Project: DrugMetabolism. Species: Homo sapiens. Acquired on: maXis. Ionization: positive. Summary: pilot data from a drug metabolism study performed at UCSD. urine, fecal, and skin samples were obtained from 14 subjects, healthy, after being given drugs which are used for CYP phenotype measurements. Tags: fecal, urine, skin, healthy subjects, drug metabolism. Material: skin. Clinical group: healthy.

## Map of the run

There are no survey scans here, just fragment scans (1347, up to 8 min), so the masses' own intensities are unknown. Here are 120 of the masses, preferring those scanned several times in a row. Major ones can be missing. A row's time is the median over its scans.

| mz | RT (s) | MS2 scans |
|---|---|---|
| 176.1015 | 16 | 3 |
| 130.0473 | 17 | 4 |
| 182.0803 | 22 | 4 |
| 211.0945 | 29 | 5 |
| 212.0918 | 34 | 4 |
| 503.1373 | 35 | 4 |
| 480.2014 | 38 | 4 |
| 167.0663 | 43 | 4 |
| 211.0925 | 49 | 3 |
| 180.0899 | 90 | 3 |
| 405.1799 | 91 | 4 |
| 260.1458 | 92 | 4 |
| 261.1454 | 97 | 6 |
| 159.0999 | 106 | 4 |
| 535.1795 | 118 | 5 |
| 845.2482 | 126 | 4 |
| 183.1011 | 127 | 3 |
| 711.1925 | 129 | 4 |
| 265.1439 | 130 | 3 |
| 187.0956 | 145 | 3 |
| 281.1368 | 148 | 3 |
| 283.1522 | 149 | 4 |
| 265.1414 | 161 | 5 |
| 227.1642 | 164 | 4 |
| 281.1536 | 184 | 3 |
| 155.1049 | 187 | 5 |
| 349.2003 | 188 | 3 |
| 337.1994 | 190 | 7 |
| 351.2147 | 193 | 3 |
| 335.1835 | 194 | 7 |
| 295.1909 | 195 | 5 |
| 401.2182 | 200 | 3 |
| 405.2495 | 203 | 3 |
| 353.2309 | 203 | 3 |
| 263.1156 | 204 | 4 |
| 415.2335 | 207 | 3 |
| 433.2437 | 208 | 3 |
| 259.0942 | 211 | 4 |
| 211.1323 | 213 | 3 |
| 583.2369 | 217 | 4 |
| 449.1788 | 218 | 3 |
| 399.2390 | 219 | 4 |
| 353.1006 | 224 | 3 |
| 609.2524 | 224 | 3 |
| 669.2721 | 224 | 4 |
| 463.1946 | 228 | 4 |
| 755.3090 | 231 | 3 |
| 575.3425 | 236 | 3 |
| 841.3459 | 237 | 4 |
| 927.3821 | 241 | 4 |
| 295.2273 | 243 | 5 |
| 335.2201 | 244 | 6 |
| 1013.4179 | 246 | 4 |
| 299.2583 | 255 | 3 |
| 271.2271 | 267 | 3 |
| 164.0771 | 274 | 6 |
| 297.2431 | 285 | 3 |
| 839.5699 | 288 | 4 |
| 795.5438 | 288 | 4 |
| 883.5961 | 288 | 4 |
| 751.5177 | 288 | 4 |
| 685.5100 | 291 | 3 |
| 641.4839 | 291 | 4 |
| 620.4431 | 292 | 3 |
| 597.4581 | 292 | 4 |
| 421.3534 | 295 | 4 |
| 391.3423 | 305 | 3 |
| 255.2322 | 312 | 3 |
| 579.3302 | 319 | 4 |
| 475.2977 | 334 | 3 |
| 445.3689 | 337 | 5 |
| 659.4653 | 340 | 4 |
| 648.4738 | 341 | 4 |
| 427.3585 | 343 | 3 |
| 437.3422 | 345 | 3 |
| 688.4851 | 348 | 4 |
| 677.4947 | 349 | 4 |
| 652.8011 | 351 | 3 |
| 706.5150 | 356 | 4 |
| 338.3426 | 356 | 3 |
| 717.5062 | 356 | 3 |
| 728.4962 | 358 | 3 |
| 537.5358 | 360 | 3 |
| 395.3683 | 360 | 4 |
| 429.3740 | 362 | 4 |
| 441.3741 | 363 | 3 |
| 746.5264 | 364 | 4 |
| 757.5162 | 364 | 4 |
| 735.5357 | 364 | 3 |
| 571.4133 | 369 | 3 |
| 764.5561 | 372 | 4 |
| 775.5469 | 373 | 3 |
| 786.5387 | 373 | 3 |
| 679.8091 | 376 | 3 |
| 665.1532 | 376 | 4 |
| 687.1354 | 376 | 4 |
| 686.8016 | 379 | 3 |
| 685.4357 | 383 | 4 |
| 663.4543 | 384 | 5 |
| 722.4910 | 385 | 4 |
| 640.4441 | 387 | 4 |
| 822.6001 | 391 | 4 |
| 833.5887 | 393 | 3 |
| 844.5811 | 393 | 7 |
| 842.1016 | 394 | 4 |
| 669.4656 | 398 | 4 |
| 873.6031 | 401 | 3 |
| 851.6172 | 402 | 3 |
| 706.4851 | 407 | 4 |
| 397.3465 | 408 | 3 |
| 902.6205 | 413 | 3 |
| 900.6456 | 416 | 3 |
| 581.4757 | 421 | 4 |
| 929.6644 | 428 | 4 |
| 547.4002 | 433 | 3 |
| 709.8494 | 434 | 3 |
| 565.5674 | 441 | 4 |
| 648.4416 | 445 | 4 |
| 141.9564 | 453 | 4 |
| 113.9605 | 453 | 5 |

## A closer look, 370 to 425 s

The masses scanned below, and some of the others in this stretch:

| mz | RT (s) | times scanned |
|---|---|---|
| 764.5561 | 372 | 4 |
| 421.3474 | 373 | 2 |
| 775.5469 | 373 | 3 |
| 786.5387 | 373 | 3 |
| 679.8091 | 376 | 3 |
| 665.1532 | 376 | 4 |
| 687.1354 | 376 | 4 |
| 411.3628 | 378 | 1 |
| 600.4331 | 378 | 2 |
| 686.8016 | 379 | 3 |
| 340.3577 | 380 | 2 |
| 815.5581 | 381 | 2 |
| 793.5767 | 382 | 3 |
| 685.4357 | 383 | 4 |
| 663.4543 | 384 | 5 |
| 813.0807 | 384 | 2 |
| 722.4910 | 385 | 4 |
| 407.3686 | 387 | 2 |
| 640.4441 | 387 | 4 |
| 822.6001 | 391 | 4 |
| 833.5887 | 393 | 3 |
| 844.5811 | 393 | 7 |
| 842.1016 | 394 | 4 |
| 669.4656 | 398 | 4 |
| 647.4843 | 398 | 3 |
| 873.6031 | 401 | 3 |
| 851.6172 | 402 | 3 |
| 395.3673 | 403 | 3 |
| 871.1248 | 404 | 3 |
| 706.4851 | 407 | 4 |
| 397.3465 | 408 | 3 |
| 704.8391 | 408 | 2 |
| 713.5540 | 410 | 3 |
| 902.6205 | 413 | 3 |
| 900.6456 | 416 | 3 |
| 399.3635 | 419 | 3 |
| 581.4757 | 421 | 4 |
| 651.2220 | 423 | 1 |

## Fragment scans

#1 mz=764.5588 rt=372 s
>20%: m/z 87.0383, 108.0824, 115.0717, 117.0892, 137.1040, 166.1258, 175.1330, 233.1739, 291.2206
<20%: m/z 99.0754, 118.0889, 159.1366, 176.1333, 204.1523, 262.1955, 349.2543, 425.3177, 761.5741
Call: Probably HexCer 36:2;O3, C42H79NO9, as [M+Na]+. Another ion of the same compound would help confirm this. Estimated probability 0.73.

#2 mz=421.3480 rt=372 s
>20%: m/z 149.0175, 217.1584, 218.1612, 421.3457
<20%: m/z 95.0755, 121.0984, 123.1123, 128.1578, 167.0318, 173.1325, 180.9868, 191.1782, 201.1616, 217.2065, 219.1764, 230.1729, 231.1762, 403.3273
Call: Best ion formula, uncertain: C30H45O+. A better scan would help confirm this. Estimated probability 0.79.
Ranked candidates for C30H46O2 [M+H-H2O]+: CC(C)C1C(O)CC2(C)CCC3(C)C(=CCC4C5(C)C=CC(=O)C(C)(C)C5CCC43C)C12 (10%); other (90%)

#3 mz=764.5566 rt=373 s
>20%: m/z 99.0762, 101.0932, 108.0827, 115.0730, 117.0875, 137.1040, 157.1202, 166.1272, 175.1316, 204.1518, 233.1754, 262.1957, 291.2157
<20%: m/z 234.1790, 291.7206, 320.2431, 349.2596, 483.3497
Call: Best ion formula, uncertain: C42H79NNaO9+. Another ion of the same compound would help confirm this. Much of the strong signal is not assigned to this ion.

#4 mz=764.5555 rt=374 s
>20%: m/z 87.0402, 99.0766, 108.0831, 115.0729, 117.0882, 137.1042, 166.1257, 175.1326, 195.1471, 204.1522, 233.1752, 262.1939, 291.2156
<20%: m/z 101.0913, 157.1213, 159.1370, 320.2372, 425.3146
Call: Tentatively the lipid HexCer 36:2;O3 (C42H79NO9, [M+Na]+). Another ion of the same compound would help confirm this. Estimated probability 0.66.

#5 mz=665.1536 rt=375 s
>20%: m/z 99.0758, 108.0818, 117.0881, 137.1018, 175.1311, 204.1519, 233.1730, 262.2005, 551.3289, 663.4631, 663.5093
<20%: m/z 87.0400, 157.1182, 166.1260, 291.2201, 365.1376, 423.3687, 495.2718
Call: Low-mass fragments fit 108.0818 C7H10N+.

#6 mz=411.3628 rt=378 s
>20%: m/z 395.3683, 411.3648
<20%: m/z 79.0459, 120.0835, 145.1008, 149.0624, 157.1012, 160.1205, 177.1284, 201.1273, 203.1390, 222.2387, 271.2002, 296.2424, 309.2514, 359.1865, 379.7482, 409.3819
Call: Best ion formula, uncertain: C29H47O+. A better scan would help confirm this.

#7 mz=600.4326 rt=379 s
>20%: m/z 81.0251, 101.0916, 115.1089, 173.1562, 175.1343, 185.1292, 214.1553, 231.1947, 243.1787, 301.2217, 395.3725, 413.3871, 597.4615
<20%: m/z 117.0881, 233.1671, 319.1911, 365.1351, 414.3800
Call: No annotation.

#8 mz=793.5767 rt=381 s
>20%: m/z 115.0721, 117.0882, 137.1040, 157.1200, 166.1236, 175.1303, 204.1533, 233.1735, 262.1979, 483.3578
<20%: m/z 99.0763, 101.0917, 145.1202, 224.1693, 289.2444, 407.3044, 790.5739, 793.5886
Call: Best ion formula, uncertain: C46H82O8P+. Another ion of the same compound would help confirm this.

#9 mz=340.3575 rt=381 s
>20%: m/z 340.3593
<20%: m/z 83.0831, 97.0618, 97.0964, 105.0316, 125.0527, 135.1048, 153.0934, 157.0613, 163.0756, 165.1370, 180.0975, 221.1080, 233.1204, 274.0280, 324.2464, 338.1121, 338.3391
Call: Best ion formula, uncertain: C22H46NO+. A better scan would help confirm this.

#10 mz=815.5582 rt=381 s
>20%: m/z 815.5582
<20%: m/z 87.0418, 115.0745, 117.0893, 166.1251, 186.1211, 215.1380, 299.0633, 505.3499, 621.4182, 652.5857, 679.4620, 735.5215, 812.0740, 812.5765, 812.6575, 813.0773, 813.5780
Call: Best ion formula, uncertain: C46H81NaO8P+. Another ion of the same compound would help confirm this.

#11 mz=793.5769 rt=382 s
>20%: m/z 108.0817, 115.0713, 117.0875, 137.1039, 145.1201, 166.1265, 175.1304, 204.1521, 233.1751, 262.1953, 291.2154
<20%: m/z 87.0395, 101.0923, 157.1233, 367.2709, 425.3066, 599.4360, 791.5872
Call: Best ion formula, uncertain: C46H82O8P+. Another ion of the same compound would help confirm this. Estimated probability 0.56.

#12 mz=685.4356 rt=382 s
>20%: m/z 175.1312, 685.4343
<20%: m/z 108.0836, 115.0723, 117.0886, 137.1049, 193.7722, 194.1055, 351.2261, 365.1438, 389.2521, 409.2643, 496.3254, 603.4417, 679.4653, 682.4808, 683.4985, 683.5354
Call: Ion formula C42H63NaO4P+; adduct and structure open. Another ion of the same compound would help confirm this.

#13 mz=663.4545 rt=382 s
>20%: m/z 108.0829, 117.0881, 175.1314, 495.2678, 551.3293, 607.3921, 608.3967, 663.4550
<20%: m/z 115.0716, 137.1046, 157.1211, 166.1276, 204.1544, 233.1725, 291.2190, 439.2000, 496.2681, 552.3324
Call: Neutral losses: C4H8 to 607.3921. Fragments: 607.3921 C38H56O4P+, 495.2678 C30H40O4P+. Tentatively Tris(2,4-di-tert-butylphenyl)phosphate, CC(C)(C)c1ccc(OP(=O)(Oc2ccc(C(C)(C)C)cc2C(C)(C)C)Oc2ccc(C(C)(C)C)cc2C(C)(C)C)c(C(C)(C)C)c1 (C42H63O4P, [M+H]+).

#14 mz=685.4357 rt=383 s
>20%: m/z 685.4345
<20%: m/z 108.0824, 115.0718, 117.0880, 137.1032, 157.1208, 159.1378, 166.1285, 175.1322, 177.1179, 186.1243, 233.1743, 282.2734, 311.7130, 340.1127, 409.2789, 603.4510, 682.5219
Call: Appears at about the same time as scan 13, and the two masses fit one molecule, C42H63O4P, as [M+H]+ there and [M+Na]+ here. The ion is then C42H63NaO4P+.

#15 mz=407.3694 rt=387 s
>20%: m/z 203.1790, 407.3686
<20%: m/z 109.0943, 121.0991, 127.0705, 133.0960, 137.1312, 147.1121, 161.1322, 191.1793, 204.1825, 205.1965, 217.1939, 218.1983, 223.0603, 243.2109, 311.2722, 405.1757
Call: Fragments: 243.2109 C18H27+, 217.1939 C16H25+, 203.1790 C15H23+, 161.1322 C12H17+, 137.1312 C10H17+, 121.0991 C9H13+. Ion formula C30H47+; adduct and structure open. Estimated probability 0.99.

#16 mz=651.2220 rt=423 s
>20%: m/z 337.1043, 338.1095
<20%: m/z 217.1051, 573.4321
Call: [2M+Na]+ of C18H18O5, probably Diethylene glycol dibenzoate, O=C(OCCOCCOC(=O)c1ccccc1)c1ccccc1. Another ion of the same compound would help confirm this. Estimated probability 0.73.

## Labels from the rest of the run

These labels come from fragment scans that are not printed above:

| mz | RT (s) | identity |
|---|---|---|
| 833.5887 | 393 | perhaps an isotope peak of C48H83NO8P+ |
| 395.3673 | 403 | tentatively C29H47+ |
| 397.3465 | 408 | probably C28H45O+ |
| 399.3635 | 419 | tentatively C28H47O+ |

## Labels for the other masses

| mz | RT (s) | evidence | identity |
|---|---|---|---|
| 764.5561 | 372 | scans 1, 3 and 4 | likely HexCer 36:2;O3, C42H79NO9 [M+Na]+ |
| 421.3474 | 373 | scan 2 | tentatively C30H45O+ |
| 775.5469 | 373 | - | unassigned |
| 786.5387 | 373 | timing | probably [M+2Na-H]+ of the molecule that gives 764.5561 (likely HexCer 36:2;O3) |
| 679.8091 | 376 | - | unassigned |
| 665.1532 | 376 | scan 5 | unassigned |
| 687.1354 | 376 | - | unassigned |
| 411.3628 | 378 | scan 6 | tentatively C29H47O+ |
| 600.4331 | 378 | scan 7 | unassigned |
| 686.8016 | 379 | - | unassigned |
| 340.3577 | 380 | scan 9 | tentatively C22H46NO+ |
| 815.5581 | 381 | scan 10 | tentatively C46H81NaO8P+ |
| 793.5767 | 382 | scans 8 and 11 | tentatively C46H82O8P+ |
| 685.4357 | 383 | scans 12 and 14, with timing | probably [M+Na]+ of the molecule that gives 663.4543 (tentatively Tris(2,4-di-tert-butylphenyl)phosphate), usually a lab contaminant |
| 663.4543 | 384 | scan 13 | tentatively Tris(2,4-di-tert-butylphenyl)phosphate, C42H63O4P [M+H]+, usually a lab contaminant |
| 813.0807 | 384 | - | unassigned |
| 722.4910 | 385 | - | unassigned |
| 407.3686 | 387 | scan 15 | C30H47+ |
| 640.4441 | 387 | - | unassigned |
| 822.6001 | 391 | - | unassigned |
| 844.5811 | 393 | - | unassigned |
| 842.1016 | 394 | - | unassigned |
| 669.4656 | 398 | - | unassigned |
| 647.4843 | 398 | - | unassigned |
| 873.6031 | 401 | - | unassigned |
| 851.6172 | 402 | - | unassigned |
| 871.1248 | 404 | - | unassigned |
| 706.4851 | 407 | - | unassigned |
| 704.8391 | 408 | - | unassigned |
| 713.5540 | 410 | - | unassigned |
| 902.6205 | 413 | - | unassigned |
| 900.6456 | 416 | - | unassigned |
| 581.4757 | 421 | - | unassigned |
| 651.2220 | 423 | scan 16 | likely Diethylene glycol dibenzoate, C18H18O5 [2M+Na]+, usually a lab contaminant |

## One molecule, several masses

- At 372 s, 2 masses probably come from one molecule, likely HexCer 36:2;O3 (C42H79NO9): 764.5561 [M+Na]+ and 786.5387 [M+2Na-H]+.
- At 384 s, 2 masses probably come from one molecule, tentatively Tris(2,4-di-tert-butylphenyl)phosphate (C42H63O4P), usually a lab contaminant: 663.4543 [M+H]+ and 685.4357 [M+Na]+.